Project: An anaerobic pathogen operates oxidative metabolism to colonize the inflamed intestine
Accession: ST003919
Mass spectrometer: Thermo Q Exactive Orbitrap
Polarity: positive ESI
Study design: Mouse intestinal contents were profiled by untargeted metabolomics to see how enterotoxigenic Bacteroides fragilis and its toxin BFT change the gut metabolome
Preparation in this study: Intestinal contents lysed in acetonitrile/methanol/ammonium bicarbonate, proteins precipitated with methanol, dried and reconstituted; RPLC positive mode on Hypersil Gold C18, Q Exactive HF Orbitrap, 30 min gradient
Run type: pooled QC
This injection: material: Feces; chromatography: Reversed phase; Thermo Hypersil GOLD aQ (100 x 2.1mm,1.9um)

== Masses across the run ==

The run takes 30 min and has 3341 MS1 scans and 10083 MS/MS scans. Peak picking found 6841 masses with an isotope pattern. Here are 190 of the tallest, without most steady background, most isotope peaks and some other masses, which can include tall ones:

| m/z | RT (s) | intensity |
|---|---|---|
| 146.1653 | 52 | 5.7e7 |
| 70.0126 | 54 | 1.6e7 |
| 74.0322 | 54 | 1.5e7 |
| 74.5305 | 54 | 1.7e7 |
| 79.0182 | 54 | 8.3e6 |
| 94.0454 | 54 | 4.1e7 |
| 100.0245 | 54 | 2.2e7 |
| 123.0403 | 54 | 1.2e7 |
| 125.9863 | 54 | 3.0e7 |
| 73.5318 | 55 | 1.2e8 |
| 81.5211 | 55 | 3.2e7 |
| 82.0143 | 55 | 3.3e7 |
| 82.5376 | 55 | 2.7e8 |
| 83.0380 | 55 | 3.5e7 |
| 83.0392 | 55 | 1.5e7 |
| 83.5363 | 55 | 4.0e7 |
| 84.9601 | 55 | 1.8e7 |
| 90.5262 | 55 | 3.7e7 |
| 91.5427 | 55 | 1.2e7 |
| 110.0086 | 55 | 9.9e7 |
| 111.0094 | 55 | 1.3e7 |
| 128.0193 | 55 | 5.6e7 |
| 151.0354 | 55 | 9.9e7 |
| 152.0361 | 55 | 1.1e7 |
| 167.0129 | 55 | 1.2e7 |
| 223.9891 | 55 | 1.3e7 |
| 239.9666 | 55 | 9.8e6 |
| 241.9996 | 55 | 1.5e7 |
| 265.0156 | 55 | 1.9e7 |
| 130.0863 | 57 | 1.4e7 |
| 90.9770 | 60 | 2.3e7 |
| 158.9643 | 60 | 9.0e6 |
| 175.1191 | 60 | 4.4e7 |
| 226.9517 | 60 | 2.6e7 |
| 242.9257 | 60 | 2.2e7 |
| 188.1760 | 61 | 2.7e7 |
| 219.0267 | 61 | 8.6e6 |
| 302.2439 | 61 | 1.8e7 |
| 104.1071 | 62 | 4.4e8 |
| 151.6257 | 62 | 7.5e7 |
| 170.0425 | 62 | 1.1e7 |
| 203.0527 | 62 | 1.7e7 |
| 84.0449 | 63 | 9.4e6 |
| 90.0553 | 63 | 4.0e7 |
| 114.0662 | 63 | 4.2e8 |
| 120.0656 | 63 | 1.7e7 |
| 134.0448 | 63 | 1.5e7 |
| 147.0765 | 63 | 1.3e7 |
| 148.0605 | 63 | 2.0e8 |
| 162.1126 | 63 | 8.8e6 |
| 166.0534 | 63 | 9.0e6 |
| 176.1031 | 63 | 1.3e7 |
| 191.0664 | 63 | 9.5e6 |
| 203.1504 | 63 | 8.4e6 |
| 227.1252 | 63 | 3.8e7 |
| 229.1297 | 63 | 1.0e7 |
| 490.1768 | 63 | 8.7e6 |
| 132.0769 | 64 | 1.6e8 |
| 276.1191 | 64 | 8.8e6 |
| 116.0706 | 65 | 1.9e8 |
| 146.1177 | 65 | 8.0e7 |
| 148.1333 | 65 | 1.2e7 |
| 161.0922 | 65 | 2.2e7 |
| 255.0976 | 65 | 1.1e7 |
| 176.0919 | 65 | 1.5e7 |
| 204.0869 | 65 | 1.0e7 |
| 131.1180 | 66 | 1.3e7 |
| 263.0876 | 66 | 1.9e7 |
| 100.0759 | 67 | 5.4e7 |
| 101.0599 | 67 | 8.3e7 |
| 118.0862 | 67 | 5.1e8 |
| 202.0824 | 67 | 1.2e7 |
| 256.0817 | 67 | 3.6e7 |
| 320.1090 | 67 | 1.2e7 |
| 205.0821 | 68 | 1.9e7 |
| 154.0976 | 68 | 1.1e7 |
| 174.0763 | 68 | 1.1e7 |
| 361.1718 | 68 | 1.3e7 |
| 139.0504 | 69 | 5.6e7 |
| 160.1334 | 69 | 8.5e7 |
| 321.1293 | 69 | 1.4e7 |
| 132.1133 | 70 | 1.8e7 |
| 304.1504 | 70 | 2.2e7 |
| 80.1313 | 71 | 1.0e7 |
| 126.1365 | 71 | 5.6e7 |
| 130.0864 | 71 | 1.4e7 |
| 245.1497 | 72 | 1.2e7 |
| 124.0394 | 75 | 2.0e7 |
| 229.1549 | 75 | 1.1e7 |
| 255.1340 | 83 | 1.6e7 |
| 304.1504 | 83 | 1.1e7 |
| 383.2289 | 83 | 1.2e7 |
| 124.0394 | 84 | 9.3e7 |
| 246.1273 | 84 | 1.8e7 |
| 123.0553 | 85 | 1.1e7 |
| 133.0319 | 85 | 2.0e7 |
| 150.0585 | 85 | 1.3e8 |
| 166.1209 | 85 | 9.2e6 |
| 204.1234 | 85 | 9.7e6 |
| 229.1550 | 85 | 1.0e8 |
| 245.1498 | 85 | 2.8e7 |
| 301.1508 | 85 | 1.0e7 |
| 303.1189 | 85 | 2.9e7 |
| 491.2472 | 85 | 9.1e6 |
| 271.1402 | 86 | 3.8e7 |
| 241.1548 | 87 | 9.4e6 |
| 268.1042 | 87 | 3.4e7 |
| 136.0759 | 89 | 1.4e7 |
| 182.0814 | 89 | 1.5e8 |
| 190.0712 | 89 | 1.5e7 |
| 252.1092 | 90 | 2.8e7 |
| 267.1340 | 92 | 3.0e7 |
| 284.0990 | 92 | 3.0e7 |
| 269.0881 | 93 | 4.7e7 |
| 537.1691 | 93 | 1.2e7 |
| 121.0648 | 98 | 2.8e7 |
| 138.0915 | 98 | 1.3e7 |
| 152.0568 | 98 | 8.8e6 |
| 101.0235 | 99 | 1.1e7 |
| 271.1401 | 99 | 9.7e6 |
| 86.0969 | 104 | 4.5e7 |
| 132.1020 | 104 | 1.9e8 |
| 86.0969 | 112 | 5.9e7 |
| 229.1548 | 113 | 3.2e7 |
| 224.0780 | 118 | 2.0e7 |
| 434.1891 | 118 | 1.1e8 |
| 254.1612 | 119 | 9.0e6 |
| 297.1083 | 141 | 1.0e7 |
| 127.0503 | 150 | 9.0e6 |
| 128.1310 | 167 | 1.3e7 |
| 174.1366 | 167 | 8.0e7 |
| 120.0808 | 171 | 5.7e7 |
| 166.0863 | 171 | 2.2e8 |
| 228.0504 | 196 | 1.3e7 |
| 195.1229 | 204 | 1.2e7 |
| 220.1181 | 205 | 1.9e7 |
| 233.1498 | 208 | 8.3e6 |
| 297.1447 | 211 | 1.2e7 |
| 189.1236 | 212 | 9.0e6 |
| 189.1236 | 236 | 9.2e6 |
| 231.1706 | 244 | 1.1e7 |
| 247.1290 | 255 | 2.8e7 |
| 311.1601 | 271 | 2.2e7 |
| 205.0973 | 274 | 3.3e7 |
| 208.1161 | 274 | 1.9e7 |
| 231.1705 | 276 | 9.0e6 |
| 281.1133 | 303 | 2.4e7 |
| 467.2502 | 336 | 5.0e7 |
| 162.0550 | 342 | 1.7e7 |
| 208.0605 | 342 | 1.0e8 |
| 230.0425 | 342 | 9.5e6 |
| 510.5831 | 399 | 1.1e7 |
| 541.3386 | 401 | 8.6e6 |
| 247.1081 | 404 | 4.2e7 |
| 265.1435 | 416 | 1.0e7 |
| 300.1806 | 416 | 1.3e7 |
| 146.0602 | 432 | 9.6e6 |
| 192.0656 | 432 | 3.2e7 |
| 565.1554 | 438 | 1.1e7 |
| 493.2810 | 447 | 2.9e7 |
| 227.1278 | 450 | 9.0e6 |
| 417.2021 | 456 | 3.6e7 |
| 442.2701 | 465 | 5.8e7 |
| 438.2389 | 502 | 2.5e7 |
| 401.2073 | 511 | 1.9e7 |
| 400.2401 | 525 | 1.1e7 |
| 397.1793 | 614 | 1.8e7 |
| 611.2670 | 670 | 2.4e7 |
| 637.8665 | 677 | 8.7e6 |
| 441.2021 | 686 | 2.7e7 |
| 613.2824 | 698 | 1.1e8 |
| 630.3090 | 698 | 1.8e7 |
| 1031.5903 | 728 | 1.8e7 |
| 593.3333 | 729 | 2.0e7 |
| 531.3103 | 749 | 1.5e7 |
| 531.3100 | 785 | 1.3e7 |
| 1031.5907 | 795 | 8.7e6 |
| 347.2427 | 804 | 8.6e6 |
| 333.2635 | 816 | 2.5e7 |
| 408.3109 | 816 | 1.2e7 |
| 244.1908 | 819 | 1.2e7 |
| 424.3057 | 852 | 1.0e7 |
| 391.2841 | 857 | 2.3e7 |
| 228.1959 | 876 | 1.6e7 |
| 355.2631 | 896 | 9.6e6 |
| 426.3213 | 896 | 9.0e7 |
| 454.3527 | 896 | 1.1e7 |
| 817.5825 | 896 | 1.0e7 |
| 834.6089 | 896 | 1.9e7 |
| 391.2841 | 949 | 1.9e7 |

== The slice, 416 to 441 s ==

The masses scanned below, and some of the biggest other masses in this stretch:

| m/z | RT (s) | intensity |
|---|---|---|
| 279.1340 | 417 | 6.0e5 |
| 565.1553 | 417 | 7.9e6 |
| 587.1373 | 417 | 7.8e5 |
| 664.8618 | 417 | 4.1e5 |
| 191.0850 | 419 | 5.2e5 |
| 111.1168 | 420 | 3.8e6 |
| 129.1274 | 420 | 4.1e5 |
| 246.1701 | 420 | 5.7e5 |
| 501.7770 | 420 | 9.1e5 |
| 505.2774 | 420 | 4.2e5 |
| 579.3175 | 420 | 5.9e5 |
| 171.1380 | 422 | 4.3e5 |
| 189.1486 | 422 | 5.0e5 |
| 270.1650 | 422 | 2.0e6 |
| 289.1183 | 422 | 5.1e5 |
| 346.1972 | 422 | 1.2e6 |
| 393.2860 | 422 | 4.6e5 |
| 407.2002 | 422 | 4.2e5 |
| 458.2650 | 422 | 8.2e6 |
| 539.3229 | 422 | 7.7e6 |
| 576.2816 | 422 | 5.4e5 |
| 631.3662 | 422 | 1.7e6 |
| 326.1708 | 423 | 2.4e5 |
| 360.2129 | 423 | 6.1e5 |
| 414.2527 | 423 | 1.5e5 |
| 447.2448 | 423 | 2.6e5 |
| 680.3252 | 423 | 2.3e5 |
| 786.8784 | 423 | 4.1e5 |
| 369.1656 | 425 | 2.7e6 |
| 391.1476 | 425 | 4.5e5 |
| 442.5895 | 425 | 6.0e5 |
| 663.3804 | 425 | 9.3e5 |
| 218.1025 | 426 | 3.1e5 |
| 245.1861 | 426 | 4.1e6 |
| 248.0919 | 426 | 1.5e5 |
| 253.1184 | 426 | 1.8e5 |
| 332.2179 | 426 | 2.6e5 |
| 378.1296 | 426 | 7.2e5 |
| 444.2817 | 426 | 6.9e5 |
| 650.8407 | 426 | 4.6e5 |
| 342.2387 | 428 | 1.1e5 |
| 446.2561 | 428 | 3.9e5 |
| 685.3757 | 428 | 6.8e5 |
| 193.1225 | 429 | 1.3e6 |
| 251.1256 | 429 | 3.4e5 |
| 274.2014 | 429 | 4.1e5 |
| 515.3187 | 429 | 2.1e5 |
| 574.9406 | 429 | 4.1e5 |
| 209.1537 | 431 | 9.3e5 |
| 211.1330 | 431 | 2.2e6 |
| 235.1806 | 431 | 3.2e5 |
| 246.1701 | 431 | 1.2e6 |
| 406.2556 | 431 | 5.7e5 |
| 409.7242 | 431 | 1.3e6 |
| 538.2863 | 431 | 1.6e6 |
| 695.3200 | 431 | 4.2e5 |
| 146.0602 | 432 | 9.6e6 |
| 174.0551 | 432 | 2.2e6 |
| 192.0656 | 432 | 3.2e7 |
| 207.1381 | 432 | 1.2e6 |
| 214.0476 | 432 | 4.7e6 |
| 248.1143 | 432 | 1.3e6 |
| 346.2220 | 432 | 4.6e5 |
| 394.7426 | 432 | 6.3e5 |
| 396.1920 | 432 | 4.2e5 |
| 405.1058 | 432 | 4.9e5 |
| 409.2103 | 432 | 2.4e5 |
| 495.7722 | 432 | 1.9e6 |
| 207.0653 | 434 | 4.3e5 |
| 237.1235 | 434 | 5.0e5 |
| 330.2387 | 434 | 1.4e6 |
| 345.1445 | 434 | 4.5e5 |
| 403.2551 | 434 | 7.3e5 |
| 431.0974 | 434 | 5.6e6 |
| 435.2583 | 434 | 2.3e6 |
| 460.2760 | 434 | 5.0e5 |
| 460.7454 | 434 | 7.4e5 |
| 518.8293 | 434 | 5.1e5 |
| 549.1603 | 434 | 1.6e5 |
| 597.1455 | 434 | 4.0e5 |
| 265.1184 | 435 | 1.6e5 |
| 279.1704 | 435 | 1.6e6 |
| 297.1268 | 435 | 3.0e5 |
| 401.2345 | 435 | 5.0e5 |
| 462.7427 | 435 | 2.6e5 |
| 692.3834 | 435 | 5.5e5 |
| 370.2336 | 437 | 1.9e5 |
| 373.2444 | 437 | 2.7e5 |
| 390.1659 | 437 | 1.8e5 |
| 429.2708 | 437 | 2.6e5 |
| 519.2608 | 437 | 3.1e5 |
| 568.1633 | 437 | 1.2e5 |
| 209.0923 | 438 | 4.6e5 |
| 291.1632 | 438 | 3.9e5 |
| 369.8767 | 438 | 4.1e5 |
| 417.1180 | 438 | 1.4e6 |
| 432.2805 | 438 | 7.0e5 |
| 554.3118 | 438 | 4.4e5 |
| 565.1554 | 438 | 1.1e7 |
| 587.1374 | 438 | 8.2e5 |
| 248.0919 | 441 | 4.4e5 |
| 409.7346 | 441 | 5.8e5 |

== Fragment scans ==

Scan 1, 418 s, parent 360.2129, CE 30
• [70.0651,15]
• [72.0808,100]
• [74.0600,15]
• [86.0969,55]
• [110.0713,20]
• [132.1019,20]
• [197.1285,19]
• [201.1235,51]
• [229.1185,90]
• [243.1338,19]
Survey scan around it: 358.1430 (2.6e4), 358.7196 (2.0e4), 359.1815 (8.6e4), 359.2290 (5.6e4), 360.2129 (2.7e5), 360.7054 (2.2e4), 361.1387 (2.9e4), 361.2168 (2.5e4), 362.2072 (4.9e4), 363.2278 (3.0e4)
C16H30N3O6+; most likely C16H29N3O6 as [M+H]+. No structure assigned.
Peak formulas, by exact mass:
  70.0651 C4H8N+
  72.0808 C4H10N+
  74.0600 C3H8NO+
  86.0969 C5H12N+
  110.0713 C5H8N3+
  132.1019 C6H14NO2+
  197.1285 C10H17N2O2+
  201.1235 C9H17N2O3+
  229.1185 C10H17N2O4+
  243.1338 C11H19N2O4+
Structure candidates for C16H29N3O6 [M+H]+, most likely first:
  Val-Glu-Ile, CCC(C)C(NC(=O)C(CCC(=O)O)NC(=O)C(N)C(C)C)C(=O)O 7%
  Glu-Val-Ile, CCC(C)C(NC(=O)C(NC(=O)C(N)CCC(=O)O)C(C)C)C(=O)O 3%
  none of these 90%

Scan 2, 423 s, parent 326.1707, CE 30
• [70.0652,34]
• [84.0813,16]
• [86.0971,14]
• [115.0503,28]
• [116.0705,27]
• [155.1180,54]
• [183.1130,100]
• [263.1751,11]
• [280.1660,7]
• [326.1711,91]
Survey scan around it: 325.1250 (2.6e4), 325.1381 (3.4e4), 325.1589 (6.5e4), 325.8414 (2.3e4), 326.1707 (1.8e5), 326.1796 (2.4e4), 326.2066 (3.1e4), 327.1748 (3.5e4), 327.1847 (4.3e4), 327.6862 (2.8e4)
Ranked ion formulas (unconfirmed): C15H24N3O5+, score 0.77. The first would be C15H23N3O5 as [M+H]+. If C15H24N3O5+: assigned ions: 280.1660 C14H22N3O3+, 183.1130 C9H15N2O2+, 155.1180 C8H15N2O+, 116.0705 C5H10NO2+, 115.0503 C4H7N2O2+, 86.0971 C5H12N+, 84.0813 C5H10N+, 70.0652 C4H8N+. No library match.

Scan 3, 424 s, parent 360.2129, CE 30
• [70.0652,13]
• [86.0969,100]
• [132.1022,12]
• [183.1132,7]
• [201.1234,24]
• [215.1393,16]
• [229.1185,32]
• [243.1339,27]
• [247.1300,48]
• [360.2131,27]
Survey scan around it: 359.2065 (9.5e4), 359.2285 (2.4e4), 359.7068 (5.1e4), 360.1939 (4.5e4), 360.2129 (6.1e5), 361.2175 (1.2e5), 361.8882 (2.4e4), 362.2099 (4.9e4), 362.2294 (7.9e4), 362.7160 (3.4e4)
C16H30N3O6+; most likely C16H29N3O6 as [M+H]+. No structure assigned.
Peak formulas, by exact mass:
  70.0652 C4H8N+
  86.0969 C5H12N+
  132.1022 C6H14NO2+
  183.1132 C9H15N2O2+
  201.1234 C9H17N2O3+
  215.1393 C10H19N2O3+
  229.1185 C10H17N2O4+
  243.1339 C11H19N2O4+
  247.1300 C10H19N2O5+
  360.2131 C16H30N3O6+ precursor
Structure candidates for C16H29N3O6 [M+H]+, most likely first:
  Ile-Glu-Val, CCC(C)C(N)C(=O)NC(CCC(=O)O)C(=O)NC(C(=O)O)C(C)C 43%
  Leu-Glu-Val, CC(C)CC(N)C(=O)NC(CCC(=O)O)C(=O)NC(C(=O)O)C(C)C 9%
  none of these 48%

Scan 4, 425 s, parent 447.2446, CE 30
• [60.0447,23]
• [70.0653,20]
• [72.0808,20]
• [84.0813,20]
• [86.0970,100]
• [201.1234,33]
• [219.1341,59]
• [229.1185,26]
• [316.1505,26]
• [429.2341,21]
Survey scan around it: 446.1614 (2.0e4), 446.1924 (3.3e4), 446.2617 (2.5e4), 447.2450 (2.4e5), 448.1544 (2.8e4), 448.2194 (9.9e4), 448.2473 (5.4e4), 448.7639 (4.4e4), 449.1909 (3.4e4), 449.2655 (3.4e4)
C19H35N4O8+; most likely C19H34N4O8 as [M+H]+. No structure assigned. Likely class: Polypeptides.
Peak formulas, by exact mass:
  60.0447 C2H6NO+
  70.0653 C4H8N+
  72.0808 C4H10N+
  84.0813 C5H10N+
  86.0970 C5H12N+
  201.1234 C9H17N2O3+
  219.1341 C9H19N2O4+
  229.1185 C10H17N2O4+
  316.1505 C13H22N3O6+
  429.2341 C19H33N4O7+ loss of H2O
Structure candidates for C19H34N4O8 [M+H]+, most likely first:
  CCC(C)C(NC(=O)C(CO)NC(=O)C(CC(=O)O)NC(=O)C(N)CC(C)C)C(=O)O (in silico) 8%
  CC(C)CC(N)C(=O)NC(CC(=O)O)C(=O)NC(CO)C(=O)NC(CC(C)C)C(=O)O (in silico) 4%
  none of these 88%

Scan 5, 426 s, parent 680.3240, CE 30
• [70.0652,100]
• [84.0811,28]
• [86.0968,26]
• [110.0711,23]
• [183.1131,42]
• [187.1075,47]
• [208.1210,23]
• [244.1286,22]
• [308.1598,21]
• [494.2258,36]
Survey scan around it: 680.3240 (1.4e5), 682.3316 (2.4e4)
C30H46N7O11+; most likely C30H45N7O11 as [M+H]+. No structure assigned.
Peak formulas, by exact mass:
  70.0652 C4H8N+
  84.0811 C5H10N+
  86.0968 C5H12N+
  110.0711 C5H8N3+
  183.1131 C9H15N2O2+
  187.1075 C8H15N2O3+
  208.1210 C11H16N2O2+•
  244.1286 C10H18N3O4+
  494.2258 C22H32N5O8+

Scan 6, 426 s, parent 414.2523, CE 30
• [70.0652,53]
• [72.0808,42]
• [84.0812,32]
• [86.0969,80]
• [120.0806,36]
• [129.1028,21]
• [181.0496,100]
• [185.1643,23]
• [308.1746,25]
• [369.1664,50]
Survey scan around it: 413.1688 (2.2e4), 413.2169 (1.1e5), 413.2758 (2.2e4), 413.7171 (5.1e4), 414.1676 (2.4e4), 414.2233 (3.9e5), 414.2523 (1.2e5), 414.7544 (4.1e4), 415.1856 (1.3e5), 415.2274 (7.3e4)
Small ions: 129.1028 C6H13N2O+, 120.0806 C8H10N+, 86.0969 C5H12N+, 84.0812 C5H10N+, 72.0808 C4H10N+, 70.0652 C4H8N+. Ranked ion formulas (unconfirmed): C20H37N3O4P+, score 0.36; C21H37ClN3O3+, score 0.12. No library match. The spectrum may be mixed.

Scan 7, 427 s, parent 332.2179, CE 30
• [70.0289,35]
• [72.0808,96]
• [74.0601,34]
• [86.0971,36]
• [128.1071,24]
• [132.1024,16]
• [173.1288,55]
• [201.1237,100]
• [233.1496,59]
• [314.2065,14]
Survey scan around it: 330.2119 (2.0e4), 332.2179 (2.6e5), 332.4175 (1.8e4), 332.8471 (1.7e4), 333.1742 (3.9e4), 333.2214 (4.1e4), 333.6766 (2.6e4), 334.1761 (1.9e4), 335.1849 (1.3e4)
C15H30N3O5+; most likely C15H29N3O5 as [M+H]+. No structure assigned. Likely class: Polypeptides.
Peak formulas, by exact mass:
  70.0289 C3H4NO+
  72.0808 C4H10N+
  74.0601 C3H8NO+
  86.0971 C5H12N+
  128.1071 C7H14NO+
  132.1024 C6H14NO2+
  173.1288 C8H17N2O2+
  201.1237 C9H17N2O3+
  233.1496 C10H21N2O4+ loss of C5H9NO
Structure candidates for C15H29N3O5 [M+H]+, most likely first:
  Val-Thr-Leu, CC(C)CC(NC(=O)C(NC(=O)C(N)C(C)C)C(C)O)C(=O)O 13%
  Val-Thr-Ile, CCC(C)C(NC(=O)C(NC(=O)C(N)C(C)C)C(C)O)C(=O)O 5%
  none of these 82%

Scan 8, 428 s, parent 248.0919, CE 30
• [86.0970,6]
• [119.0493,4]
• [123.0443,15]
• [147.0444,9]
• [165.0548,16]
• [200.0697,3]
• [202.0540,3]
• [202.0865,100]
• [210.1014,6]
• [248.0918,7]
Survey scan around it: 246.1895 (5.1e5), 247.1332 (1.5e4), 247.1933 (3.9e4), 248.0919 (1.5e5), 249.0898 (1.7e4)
C13H14NO4+; most likely C13H13NO4 as [M+H]+. No structure assigned. Likely class: Carboxylic acids and derivatives.
Peak formulas, by exact mass:
  119.0493 C8H7O+
  123.0443 C7H7O2+
  147.0444 C9H7O2+
  165.0548 C9H9O3+ loss of C4H5NO
  202.0865 C12H12NO2+ loss of CH2O2
  248.0918 C13H14NO4+ precursor

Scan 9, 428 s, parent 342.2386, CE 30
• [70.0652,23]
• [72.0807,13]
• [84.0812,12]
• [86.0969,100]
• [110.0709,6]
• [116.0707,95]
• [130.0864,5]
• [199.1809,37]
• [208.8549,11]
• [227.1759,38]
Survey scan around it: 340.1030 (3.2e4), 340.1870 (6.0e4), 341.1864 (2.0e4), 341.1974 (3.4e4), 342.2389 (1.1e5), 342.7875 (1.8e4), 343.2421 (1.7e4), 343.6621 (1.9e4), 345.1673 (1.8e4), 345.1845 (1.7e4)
[M+H]+ of C17H31N3O4; a weak lead is Ile-Ile-Pro, CCC(C)C(N)C(=O)NC(C(=O)N1CCCC1C(=O)O)C(C)CC or something close to it. Likely class: Carboxylic acids and derivatives.
Peak formulas, by exact mass:
  70.0652 C4H8N+
  72.0807 C4H10N+
  84.0812 C5H10N+
  86.0969 C5H12N+
  110.0709 C5H8N3+
  116.0707 C5H10NO2+
  130.0864 C6H12NO2+
  199.1809 C11H23N2O+
  227.1759 C12H23N2O2+
Structure candidates for C17H31N3O4 [M+H]+, most likely first:
  Ile-Ile-Pro, CCC(C)C(N)C(=O)NC(C(=O)N1CCCC1C(=O)O)C(C)CC 25%
  Ile-Leu-Pro, CCC(C)C(N)C(=O)NC(CC(C)C)C(=O)N1CCCC1C(=O)O 8%
  Leu-Ile-Pro, CCC(C)C(NC(=O)C(N)CC(C)C)C(=O)N1CCCC1C(=O)O 5%
  Leu-Leu-Pro, CC(C)CC(N)C(=O)NC(CC(C)C)C(=O)N1CCCC1C(=O)O 5%
  none of these 57%

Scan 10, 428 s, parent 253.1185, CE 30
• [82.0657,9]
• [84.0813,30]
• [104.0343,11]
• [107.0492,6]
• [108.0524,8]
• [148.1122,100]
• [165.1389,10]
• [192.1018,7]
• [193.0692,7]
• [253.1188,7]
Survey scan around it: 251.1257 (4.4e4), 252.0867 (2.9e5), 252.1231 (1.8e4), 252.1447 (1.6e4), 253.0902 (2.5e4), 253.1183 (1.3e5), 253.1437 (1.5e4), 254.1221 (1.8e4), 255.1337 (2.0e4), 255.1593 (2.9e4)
Best ion formula, uncertain: C12H17N2O4+.
Peak formulas, by exact mass:
  82.0657 C5H8N+
  84.0813 C5H10N+
  104.0343 C3H6NO3+
  107.0492 C7H7O+
  148.1122 C10H14N+
  165.1389 C10H17N2+ loss of C2O4
  192.1018 C11H14NO2+ loss of CH3NO2
  253.1188 C12H17N2O4+ precursor

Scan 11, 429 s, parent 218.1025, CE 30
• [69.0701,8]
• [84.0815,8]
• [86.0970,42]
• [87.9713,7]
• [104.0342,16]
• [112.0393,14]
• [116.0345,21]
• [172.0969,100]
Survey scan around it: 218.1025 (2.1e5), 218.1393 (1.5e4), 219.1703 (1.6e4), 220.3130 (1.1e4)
C9H16NO5+; most likely C9H15NO5 as [M+H]+. No structure assigned. Likely class: Carboxylic acids and derivatives.
Peak formulas, by exact mass:
  69.0701 C5H9+
  84.0815 C5H10N+
  86.0970 C5H12N+
  104.0342 C3H6NO3+
  112.0393 C5H6NO2+
  116.0345 C4H6NO3+
  172.0969 C8H14NO3+ loss of CH2O2
Structure candidates for C9H15NO5 [M+H]+, most likely first:
  2-[(2-carboxyacetyl)amino]-4-methylpentanoic acid, CC(C)CC(NC(=O)CC(=O)O)C(=O)O (in silico) 20%
  none of these 80%

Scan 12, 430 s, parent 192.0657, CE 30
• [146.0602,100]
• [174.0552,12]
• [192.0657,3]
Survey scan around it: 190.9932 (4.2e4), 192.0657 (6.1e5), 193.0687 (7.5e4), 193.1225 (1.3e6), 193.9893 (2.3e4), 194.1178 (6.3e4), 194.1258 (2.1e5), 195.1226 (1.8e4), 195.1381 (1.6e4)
[M+H]+ of C10H9NO3; best candidate, uncertain: (2-oxo-2,3-dihydro-1H-indol-3-yl)acetic acid, O=C(O)CC1C(O)=Nc2ccccc21. Likely class: Indoles and derivatives.
Peak formulas, by exact mass:
  146.0602 C9H8NO+ loss of CH2O2
  174.0552 C10H8NO2+ loss of H2O
  192.0657 C10H10NO3+ precursor
Structure candidates for C10H9NO3 [M+H]+, most likely first:
  (2-oxo-2,3-dihydro-1H-indol-3-yl)acetic acid, O=C(O)CC1C(O)=Nc2ccccc21 52%
  5-hydroxyindole-3-acetic acid, O=C(O)Cc1c[nH]c2ccc(O)cc12 3%
  none of these 45%

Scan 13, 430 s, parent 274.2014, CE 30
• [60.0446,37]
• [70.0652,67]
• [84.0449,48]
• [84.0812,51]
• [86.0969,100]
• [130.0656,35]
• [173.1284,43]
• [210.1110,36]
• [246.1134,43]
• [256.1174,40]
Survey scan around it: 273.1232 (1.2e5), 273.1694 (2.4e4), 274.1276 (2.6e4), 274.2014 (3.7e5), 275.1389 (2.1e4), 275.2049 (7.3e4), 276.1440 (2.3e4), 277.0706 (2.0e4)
Best ion formula, uncertain: C14H28NO4+.
Peak formulas, by exact mass:
  60.0446 C2H6NO+
  70.0652 C4H8N+
  84.0449 C4H6NO+
  84.0812 C5H10N+
  86.0969 C5H12N+
  130.0656 C9H8N+

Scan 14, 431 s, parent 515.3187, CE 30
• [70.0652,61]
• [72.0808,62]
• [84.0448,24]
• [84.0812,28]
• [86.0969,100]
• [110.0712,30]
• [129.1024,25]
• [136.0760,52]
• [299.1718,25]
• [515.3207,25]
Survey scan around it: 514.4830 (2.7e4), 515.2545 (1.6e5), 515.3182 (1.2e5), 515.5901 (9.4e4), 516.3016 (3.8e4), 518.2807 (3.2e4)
C23H43N6O7+; most likely C23H42N6O7 as [M+H]+. No structure assigned. A better scan would help confirm this. The spectrum may be mixed.
Peak formulas, by exact mass:
  70.0652 C4H8N+
  72.0808 C4H10N+
  84.0448 C4H6NO+
  84.0812 C5H10N+
  86.0969 C5H12N+
  110.0712 C5H8N3+
  129.1024 C6H13N2O+
  136.0760 C8H10NO+
  299.1718 C13H23N4O4+
  515.3207 C23H43N6O7+ precursor

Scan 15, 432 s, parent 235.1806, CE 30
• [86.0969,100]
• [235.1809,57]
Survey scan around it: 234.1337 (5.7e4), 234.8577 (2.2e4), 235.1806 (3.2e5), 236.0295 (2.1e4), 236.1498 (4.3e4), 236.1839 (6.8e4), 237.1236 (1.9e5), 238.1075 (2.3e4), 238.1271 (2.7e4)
C14H23N2O+; most likely C14H22N2O as [M+H]+. No structure assigned.
Peak formulas, by exact mass:
  86.0969 C5H12N+
  235.1809 C14H23N2O+ precursor

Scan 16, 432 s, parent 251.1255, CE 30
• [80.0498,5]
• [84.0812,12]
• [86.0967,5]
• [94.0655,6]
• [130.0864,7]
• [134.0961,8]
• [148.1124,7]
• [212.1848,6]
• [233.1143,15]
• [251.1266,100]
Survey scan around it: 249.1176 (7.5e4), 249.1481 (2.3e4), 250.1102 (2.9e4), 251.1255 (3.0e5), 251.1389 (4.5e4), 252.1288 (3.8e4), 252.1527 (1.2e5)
Losses from the precursor: H2O to 233.1143. Small ions: 148.1124 C10H14N+, 134.0961 C9H12N+, 130.0864 C6H12NO2+, 94.0655 C6H8N+, 86.0967 C5H12N+, 84.0812 C5H10N+, 80.0498 C5H6N+. No formula scored well. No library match.

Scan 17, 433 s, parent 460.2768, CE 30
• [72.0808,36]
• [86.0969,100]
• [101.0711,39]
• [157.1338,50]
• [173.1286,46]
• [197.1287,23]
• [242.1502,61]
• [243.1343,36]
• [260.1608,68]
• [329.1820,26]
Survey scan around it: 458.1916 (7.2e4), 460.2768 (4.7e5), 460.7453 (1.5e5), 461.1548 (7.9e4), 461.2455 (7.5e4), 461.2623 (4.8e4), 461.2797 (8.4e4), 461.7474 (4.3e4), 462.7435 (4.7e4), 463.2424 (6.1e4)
Best ion formula, uncertain: C20H38N5O7+.
Peak formulas, by exact mass:
  72.0808 C4H10N+
  86.0969 C5H12N+
  101.0711 C4H9N2O+
  157.1338 C8H17N2O+
  173.1286 C8H17N2O2+
  197.1287 C10H17N2O2+
  242.1502 C11H20N3O3+
  243.1343 C11H19N2O4+
  260.1608 C11H22N3O4+
  329.1820 C14H25N4O5+

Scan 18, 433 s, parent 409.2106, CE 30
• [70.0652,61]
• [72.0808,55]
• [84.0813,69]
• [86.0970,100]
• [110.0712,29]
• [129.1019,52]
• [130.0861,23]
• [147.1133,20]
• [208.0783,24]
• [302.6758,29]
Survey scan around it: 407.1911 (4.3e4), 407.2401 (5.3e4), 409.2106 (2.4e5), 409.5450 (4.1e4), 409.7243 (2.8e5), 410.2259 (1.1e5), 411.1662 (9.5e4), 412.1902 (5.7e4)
Small ions: 147.1133 C6H15N2O2+, 130.0861 C6H12NO2+, 129.1019 C6H13N2O+, 110.0712 C5H8N3+, 86.0970 C5H12N+, 84.0813 C5H10N+, 72.0808 C4H10N+, 70.0652 C4H8N+. No formula scored well. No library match. The spectrum may be mixed.

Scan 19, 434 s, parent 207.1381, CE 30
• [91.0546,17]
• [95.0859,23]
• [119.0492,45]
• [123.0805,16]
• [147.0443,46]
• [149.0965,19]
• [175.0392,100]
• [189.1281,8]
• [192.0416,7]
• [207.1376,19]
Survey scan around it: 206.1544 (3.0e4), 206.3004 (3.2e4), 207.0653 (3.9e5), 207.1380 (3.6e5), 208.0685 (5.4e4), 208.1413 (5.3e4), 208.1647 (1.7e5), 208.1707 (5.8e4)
Composition C13H19O2+; not identified further. The spectrum may be mixed.

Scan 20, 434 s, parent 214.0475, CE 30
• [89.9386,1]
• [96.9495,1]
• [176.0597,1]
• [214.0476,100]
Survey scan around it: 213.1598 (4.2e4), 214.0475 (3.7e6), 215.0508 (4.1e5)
Comes out with scan 12, and together they fit one molecule, C10H9NO3, as [M+H]+ there and [M+Na]+ here. So this ion is probably C10H9NNaO3+.

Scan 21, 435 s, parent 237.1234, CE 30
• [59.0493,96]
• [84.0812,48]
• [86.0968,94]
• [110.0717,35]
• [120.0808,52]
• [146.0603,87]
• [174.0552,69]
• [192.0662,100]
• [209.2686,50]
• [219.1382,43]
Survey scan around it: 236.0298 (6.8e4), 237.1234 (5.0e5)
Best ion formula, uncertain: C12H17N2O3+.
Peak formulas, by exact mass:
  59.0493 C3H7O+
  84.0812 C5H10N+
  86.0968 C5H12N+
  120.0808 C8H10N+
  146.0603 C9H8NO+ loss of C3H9NO2
  174.0552 C10H8NO2+
  192.0662 C10H10NO3+ loss of C2H7N

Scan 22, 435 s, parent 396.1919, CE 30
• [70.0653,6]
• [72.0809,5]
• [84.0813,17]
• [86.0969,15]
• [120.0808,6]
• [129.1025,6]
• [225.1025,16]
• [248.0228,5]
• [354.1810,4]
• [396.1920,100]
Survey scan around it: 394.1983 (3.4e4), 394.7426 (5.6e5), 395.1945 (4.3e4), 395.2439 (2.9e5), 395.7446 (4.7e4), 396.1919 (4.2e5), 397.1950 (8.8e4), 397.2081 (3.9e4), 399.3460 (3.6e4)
Losses from the precursor: C2H2O to 354.1810. Ranked ion formulas (unconfirmed): C22H26N3O4+, score 0.84. The first would be C22H25N3O4 as [M+H]+. If C22H26N3O4+: assigned product ions: 354.1810 C20H24N3O3+, 225.1025 C14H13N2O+, 129.1025 C6H13N2O+, 120.0808 C8H10N+, 86.0969 C5H12N+, 84.0813 C5H10N+, 72.0809 C4H10N+, 70.0653 C4H8N+. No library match.

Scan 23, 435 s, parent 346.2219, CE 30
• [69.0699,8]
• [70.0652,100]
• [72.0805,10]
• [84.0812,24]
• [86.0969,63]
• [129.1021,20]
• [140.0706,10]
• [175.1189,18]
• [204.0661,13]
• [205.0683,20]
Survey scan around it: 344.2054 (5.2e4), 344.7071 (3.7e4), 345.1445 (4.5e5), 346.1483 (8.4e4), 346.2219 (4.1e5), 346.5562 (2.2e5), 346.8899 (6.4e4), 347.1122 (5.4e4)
Small ions: 140.0706 C7H10NO2+, 129.1021 C6H13N2O+, 86.0969 C5H12N+, 84.0812 C5H10N+, 72.0805 C4H10N+, 70.0652 C4H8N+, 69.0699 C5H9+. Ranked ion formulas (unconfirmed): C17H32NO6+, score 0.34. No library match.

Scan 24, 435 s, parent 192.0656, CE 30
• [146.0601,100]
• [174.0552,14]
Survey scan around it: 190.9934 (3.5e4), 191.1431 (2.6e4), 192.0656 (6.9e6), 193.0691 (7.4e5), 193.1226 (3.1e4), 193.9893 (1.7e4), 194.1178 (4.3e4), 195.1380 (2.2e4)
C10H10NO3+; most likely C10H9NO3 as [M+H]+. No structure assigned. Likely class: Indoles and derivatives.
Peak formulas, by exact mass:
  146.0601 C9H8NO+ loss of CH2O2
  174.0552 C10H8NO2+ loss of H2O
Structure candidates for C10H9NO3 [M+H]+, most likely first:
  (2-oxo-2,3-dihydro-1H-indol-3-yl)acetic acid, O=C(O)CC1C(O)=Nc2ccccc21 26%
  5-hydroxyindole-3-acetic acid, O=C(O)Cc1c[nH]c2ccc(O)cc12 3%
  none of these 71%

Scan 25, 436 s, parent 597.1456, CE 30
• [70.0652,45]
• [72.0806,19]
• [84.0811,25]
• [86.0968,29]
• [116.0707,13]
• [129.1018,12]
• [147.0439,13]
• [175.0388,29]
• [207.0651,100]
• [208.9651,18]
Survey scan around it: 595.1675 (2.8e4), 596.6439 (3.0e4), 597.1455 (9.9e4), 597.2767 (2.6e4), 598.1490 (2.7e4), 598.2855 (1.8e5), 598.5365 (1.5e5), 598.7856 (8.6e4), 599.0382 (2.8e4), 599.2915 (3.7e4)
Small ions: 116.0707 C5H10NO2+, 86.0968 C5H12N+, 84.0811 C5H10N+, 72.0806 C4H10N+, 70.0652 C4H8N+. No formula scored well. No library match.

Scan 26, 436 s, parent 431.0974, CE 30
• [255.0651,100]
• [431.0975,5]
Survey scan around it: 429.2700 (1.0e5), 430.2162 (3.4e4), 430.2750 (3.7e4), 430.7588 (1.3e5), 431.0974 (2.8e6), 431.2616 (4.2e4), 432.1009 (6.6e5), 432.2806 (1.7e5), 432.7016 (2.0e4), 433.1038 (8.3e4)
C21H19O10+; most likely C21H18O10 as [M+H]+. No structure assigned.
Peak formulas, by exact mass:
  255.0651 C15H11O4+
  431.0975 C21H19O10+ precursor

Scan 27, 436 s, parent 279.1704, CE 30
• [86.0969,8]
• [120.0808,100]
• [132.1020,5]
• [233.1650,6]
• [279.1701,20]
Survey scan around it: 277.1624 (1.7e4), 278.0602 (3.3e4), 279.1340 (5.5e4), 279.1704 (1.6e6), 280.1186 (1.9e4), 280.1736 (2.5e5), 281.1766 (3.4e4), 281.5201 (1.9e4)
[M+H]+ of C15H22N2O3; a weak lead is H-Phe-Leu-OH, CC(C)CC(NC(=O)C(N)Cc1ccccc1)C(=O)O or something close to it. Likely class: Carboxylic acids and derivatives.
Peak formulas, by exact mass:
  86.0969 C5H12N+
  120.0808 C8H10N+
  132.1020 C6H14NO2+
  233.1650 C14H21N2O+ loss of CH2O2
  279.1701 C15H23N2O3+ precursor

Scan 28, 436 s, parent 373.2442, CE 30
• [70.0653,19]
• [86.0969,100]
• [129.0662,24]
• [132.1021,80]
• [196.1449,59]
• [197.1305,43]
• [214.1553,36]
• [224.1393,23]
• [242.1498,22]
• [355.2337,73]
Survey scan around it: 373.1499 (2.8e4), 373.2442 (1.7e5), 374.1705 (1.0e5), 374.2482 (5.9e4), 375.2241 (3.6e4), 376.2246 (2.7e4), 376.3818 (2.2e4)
C17H33N4O5+; most likely C17H32N4O5 as [M+H]+. No structure assigned.
Peak formulas, by exact mass:
  70.0653 C4H8N+
  86.0969 C5H12N+
  129.0662 C5H9N2O2+
  132.1021 C6H14NO2+
  196.1449 C10H18N3O+
  214.1553 C10H20N3O2+
  224.1393 C11H18N3O2+
  242.1498 C11H20N3O3+
  355.2337 C17H31N4O4+ loss of H2O
Structure candidates for C17H32N4O5 [M+H]+, most likely first:
  Gln-Ile-Leu, CCC(C)C(NC(=O)C(N)CCC(N)=O)C(=O)NC(CC(C)C)C(=O)O 8%
  Gln-Leu-Ile, CCC(C)C(NC(=O)C(CC(C)C)NC(=O)C(N)CCC(N)=O)C(=O)O 5%
  Gln-Leu-Leu, CC(C)CC(NC(=O)C(CC(C)C)NC(=O)C(N)CCC(N)=O)C(=O)O 5%
  none of these 82%

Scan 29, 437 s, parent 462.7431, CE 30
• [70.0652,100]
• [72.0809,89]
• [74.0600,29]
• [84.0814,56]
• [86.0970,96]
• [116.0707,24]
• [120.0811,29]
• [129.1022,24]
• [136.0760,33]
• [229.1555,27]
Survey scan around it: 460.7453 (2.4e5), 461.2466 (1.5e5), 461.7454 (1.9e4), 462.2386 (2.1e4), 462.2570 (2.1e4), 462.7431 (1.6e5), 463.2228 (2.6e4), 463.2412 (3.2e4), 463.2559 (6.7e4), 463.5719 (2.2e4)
Small ions: 136.0760 C8H10NO+, 129.1022 C6H13N2O+, 120.0811 C8H10N+, 116.0707 C5H10NO2+, 86.0970 C5H12N+, 74.0600 C3H8NO+, 72.0809 C4H10N+, 70.0652 C4H8N+. No formula scored well. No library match. The spectrum may be mixed.

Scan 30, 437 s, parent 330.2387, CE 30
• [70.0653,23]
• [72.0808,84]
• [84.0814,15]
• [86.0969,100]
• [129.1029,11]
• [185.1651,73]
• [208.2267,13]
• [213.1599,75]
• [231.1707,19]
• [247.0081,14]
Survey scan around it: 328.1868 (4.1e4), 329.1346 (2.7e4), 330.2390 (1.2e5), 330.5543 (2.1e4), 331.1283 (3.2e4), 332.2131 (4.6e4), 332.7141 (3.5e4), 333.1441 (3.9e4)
C16H32N3O4+; most likely C16H31N3O4 as [M+H]+. No structure assigned.
Peak formulas, by exact mass:
  70.0653 C4H8N+
  72.0808 C4H10N+
  84.0814 C5H10N+
  86.0969 C5H12N+
  129.1029 C6H13N2O+
  185.1651 C10H21N2O+
  213.1599 C11H21N2O2+
  231.1707 C11H23N2O3+ loss of C5H9NO
Structure candidates for C16H31N3O4 [M+H]+, most likely first:
  Leu-Val-Val, CC(C)CC(N)C(=O)NC(C(=O)NC(C(=O)O)C(C)C)C(C)C 11%
  Ile-Val-Val, CCC(C)C(N)C(=O)NC(C(=O)NC(C(=O)O)C(C)C)C(C)C 5%
  Val-Ile-Val, CCC(C)C(NC(=O)C(N)C(C)C)C(=O)NC(C(=O)O)C(C)C 5%
  Val-Leu-Val, CC(C)CC(NC(=O)C(N)C(C)C)C(=O)NC(C(=O)O)C(C)C 3%
  none of these 76%

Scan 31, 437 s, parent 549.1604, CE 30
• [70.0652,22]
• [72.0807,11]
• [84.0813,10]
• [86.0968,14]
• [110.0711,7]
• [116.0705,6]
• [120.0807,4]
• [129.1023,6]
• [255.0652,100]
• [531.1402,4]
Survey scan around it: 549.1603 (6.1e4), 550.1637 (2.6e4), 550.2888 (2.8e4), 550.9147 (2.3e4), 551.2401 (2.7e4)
Small ions: 129.1023 C6H13N2O+, 116.0705 C5H10NO2+, 110.0711 C5H8N3+, 86.0968 C5H12N+, 84.0813 C5H10N+, 72.0807 C4H10N+, 70.0652 C4H8N+. No formula scored well. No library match.

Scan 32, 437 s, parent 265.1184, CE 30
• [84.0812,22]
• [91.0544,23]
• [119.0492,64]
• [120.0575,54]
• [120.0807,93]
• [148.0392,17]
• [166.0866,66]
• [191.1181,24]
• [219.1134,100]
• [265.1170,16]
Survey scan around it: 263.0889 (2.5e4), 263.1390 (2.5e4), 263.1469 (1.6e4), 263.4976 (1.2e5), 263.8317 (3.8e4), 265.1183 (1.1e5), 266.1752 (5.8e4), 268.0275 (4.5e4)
Composition C13H17N2O4+; not identified further. Likely class: Carboxylic acids and derivatives.
Peak formulas, by exact mass:
  84.0812 C5H10N+
  91.0544 C7H7+
  119.0492 C8H7O+
  120.0575 C8H8O+•
  120.0807 C8H10N+
  148.0392 C8H6NO2+
  166.0866 C9H12NO2+ loss of C4H5NO2
  191.1181 C11H15N2O+ loss of C2H2O3
  219.1134 C12H15N2O2+ loss of CH2O2
  265.1170 C13H17N2O4+ precursor

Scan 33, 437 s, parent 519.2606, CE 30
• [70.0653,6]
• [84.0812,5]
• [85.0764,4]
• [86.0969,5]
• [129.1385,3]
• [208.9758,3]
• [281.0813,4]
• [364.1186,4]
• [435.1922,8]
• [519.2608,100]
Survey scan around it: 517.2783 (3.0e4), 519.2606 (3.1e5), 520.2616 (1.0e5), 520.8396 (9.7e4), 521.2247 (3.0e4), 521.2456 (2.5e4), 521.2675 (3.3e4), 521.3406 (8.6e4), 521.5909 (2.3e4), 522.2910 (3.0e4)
Small ions: 129.1385 C7H17N2+, 86.0969 C5H12N+, 85.0764 C4H9N2+, 84.0812 C5H10N+, 70.0653 C4H8N+. Ranked ion formulas (unconfirmed): C29H35N4O5+, score 0.22. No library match.

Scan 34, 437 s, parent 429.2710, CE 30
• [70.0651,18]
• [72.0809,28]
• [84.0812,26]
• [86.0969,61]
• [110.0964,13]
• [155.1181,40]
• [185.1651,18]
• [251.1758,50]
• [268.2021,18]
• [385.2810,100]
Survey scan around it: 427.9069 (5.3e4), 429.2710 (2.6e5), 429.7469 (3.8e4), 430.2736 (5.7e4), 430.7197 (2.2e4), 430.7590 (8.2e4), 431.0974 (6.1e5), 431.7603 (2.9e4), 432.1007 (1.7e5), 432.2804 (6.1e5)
C20H37N4O6+; most likely C20H36N4O6 as [M+H]+. No structure assigned.
Peak formulas, by exact mass:
  70.0651 C4H8N+
  72.0809 C4H10N+
  84.0812 C5H10N+
  86.0969 C5H12N+
  110.0964 C7H12N+
  155.1181 C8H15N2O+
  185.1651 C10H21N2O+
  251.1758 C14H23N2O2+
  268.2021 C14H26N3O2+
  385.2810 C19H37N4O4+ loss of CO2

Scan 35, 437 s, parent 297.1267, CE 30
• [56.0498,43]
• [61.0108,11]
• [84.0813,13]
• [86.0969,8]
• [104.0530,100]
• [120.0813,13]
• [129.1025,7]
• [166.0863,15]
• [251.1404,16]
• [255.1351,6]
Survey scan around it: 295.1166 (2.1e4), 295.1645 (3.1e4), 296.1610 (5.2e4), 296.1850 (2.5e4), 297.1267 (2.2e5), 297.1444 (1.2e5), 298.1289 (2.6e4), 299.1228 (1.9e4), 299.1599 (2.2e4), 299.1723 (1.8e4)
Level 3: C14H20N2O3S | [M+H]+ | H-Met-Phe-OH or isomer | CSCCC(N)C(=O)NC(Cc1ccccc1)C(=O)O.
Peak formulas, by exact mass:
  56.0498 C3H6N+
  61.0108 C2H5S+
  84.0813 C5H10N+
  86.0969 C5H12N+
  104.0530 C4H10NS+
  120.0813 C8H10N+
  166.0863 C9H12NO2+

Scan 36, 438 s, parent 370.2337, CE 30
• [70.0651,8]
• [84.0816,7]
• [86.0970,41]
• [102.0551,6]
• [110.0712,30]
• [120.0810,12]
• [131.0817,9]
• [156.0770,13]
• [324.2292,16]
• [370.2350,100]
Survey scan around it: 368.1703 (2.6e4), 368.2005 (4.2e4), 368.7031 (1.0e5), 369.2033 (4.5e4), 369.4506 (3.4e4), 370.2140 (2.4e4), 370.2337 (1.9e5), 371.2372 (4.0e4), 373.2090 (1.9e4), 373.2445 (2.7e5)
Best ion formula, uncertain: C18H32N3O5+. A better scan would help confirm this.
Peak formulas, by exact mass:
  70.0651 C4H8N+
  84.0816 C5H10N+
  86.0970 C5H12N+
  102.0551 C4H8NO2+
  110.0712 C5H8N3+
  120.0810 C8H10N+
  131.0817 C5H11N2O2+
  156.0770 C6H10N3O2+
  324.2292 C17H30N3O3+ loss of CH2O2
  370.2350 C18H32N3O5+ precursor

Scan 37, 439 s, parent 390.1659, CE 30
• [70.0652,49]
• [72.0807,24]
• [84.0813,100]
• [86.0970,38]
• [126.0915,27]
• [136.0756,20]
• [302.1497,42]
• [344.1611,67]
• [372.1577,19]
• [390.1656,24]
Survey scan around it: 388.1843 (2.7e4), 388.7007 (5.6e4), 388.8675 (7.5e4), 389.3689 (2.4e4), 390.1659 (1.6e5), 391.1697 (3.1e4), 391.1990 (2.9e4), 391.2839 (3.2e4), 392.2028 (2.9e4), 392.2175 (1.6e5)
C19H24N3O6+; most likely C19H23N3O6 as [M+H]+. No structure assigned.
Peak formulas, by exact mass:
  70.0652 C4H8N+
  72.0807 C4H10N+
  84.0813 C5H10N+
  86.0970 C5H12N+
  126.0915 C7H12NO+
  136.0756 C8H10NO+
  302.1497 C16H20N3O3+ loss of C3H4O3
  344.1611 C18H22N3O4+ loss of CH2O2
  390.1656 C19H24N3O6+ precursor

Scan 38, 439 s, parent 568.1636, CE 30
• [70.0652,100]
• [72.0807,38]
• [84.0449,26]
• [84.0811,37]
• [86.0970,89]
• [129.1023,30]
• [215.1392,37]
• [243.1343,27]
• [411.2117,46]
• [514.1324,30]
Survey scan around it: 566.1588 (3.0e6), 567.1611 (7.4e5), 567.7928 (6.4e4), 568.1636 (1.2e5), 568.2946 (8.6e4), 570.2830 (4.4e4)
Losses from the precursor: 3 H2O to 514.1324. Small ions: 129.1023 C6H13N2O+, 86.0970 C5H12N+, 84.0811 C5H10N+, 84.0449 C4H6NO+, 72.0807 C4H10N+, 70.0652 C4H8N+. No formula scored well. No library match. The spectrum may be mixed.

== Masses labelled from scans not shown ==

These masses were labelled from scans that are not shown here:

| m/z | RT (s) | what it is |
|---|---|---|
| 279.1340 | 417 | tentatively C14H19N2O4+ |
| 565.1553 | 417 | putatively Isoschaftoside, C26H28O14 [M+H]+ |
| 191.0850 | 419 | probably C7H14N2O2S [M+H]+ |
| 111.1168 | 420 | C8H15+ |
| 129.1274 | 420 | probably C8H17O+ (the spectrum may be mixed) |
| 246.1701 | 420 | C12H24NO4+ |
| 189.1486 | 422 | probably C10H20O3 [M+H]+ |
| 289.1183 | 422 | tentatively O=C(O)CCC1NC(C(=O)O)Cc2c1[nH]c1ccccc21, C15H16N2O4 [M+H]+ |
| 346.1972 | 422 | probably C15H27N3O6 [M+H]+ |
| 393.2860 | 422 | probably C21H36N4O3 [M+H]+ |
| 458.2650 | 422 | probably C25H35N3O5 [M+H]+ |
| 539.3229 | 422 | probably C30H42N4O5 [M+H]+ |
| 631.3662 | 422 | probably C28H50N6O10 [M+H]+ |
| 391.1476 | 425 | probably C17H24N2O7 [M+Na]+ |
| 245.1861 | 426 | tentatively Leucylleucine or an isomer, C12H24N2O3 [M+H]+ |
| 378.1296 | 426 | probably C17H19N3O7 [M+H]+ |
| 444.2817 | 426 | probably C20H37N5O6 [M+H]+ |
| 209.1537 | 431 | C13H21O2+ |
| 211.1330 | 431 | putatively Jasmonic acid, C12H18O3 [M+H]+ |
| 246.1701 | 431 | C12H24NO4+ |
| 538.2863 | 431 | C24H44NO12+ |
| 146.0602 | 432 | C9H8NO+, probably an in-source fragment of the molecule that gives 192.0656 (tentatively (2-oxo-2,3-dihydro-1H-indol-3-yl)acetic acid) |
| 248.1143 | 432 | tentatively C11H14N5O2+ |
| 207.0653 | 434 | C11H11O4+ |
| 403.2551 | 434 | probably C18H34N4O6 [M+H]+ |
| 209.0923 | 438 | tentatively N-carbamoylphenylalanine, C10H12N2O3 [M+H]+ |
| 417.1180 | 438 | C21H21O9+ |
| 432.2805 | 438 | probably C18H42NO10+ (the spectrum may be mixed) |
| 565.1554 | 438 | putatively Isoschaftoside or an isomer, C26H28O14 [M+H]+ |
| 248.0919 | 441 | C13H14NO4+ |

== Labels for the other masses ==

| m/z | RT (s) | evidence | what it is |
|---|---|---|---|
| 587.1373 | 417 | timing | probably [M+Na]+ of the molecule that gives 565.1553 (putatively Isoschaftoside) |
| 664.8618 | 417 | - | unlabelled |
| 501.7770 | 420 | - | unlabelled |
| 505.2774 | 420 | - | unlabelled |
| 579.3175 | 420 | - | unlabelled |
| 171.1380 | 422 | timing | probably [M+H-H2O]+ of the molecule that gives 189.1486 (C10H20O3) |
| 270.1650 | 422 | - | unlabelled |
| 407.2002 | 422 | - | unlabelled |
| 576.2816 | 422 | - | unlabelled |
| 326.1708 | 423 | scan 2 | unlabelled |
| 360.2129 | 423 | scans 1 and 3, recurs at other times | probably C16H29N3O6 [M+H]+ (perhaps background, or a peak's tail) |
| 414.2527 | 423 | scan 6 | unlabelled |
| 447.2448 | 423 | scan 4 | probably C19H34N4O8 [M+H]+ |
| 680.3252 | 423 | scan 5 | probably C30H45N7O11 [M+H]+ |
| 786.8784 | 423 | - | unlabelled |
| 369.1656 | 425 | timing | probably [M+H]+ of the molecule that gives 391.1476 (C17H24N2O7) |
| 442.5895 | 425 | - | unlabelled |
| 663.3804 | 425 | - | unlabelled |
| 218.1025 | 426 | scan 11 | probably C9H15NO5 [M+H]+ |
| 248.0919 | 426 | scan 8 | probably C13H13NO4 [M+H]+ |
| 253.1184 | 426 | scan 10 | tentatively C12H17N2O4+ |
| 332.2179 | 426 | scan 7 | probably C15H29N3O5 [M+H]+ |
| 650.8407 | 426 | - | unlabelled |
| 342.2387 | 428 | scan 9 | tentatively Ile-Ile-Pro or an isomer, C17H31N3O4 [M+H]+ |
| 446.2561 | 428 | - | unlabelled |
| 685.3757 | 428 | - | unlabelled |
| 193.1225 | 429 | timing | probably [M+H-H2O]+ of the molecule that gives 211.1330 (putatively Jasmonic acid) |
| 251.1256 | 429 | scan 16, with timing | probably [M+Na]+ of the molecule that gives 246.1701 (C12H20O4) |
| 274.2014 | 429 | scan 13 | tentatively C14H28NO4+ |
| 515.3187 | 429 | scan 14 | probably C23H42N6O7 [M+H]+ (the spectrum may be mixed) |
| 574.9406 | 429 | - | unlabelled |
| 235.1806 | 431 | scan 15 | probably C14H22N2O [M+H]+ |
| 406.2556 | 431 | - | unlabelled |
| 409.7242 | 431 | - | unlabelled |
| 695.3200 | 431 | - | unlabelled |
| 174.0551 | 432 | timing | probably [M+H-H2O]+ of the molecule that gives 192.0656 (tentatively (2-oxo-2,3-dihydro-1H-indol-3-yl)acetic acid) |
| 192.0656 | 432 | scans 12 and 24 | tentatively (2-oxo-2,3-dihydro-1H-indol-3-yl)acetic acid, C10H9NO3 [M+H]+ |
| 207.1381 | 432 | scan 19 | probably C13H19O2+ (the spectrum may be mixed) |
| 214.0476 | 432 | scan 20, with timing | probably [M+Na]+ of the molecule that gives 192.0656 (tentatively (2-oxo-2,3-dihydro-1H-indol-3-yl)acetic acid) |
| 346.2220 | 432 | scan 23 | unlabelled |
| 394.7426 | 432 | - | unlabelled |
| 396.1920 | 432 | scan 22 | unlabelled |
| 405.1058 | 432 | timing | probably [2M+Na]+ of the molecule that gives 192.0656 (tentatively (2-oxo-2,3-dihydro-1H-indol-3-yl)acetic acid) |
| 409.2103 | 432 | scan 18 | unlabelled |
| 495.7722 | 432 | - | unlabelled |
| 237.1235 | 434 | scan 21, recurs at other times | tentatively C12H17N2O3+ (perhaps background, or a peak's tail) |
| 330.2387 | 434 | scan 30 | probably C16H31N3O4 [M+H]+ |
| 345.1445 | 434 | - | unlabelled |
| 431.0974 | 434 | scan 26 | probably C21H18O10 [M+H]+ |
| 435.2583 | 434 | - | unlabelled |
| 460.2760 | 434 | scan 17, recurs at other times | tentatively C20H38N5O7+ (perhaps background, or a peak's tail) |
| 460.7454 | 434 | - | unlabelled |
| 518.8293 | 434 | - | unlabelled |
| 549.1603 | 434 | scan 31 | unlabelled |
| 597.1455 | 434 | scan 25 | unlabelled |
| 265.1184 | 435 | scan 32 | C13H17N2O4+ |
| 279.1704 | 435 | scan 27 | tentatively H-Phe-Leu-OH or an isomer, C15H22N2O3 [M+H]+ |
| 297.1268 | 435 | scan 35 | tentatively H-Met-Phe-OH or an isomer, C14H20N2O3S [M+H]+ |
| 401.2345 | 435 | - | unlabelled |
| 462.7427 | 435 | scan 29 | unlabelled |
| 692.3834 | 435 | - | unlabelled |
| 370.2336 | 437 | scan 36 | tentatively C18H32N3O5+ |
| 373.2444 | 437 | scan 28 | probably C17H32N4O5 [M+H]+ |
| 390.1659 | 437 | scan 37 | probably C19H23N3O6 [M+H]+ |
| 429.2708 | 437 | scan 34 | probably C20H36N4O6 [M+H]+ |
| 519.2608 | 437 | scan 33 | unlabelled |
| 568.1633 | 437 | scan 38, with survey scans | probably an isotope peak of 565.1554 |
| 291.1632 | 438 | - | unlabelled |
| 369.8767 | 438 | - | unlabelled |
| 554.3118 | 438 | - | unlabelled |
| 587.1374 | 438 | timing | probably [M+Na]+ of the molecule that gives 565.1554 (putatively Isoschaftoside or an isomer) |
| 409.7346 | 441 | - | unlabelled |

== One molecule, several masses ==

- At 417 s, 2 masses probably come from one molecule, putatively Isoschaftoside (C26H28O14): 565.1553 [M+H]+ and 587.1373 [M+Na]+.
- At 422 s, 2 masses probably come from one molecule, C10H20O3: 189.1486 [M+H]+ and 171.1380 [M+H-H2O]+.
- At 425 s, 2 masses probably come from one molecule, C17H24N2O7: 391.1476 [M+Na]+ and 369.1656 [M+H]+.
- At 431 s, 2 masses probably come from one molecule, putatively Jasmonic acid (C12H18O3): 211.1330 [M+H]+ and 193.1225 [M+H-H2O]+.
- At 431 s, 2 masses probably come from one molecule, C12H20O4: 246.1701 [M+NH4]+ and 251.1256 [M+Na]+.
- At 432 s, 5 masses probably come from one molecule, tentatively (2-oxo-2,3-dihydro-1H-indol-3-yl)acetic acid (C10H9NO3): 192.0656 [M+H]+, 214.0476 [M+Na]+, 174.0551 [M+H-H2O]+, 405.1058 [2M+Na]+ and 146.0602 fragment.
- At 438 s, 2 masses probably come from one molecule, putatively Isoschaftoside or an isomer (C26H28O14): 565.1554 [M+H]+ and 587.1374 [M+Na]+.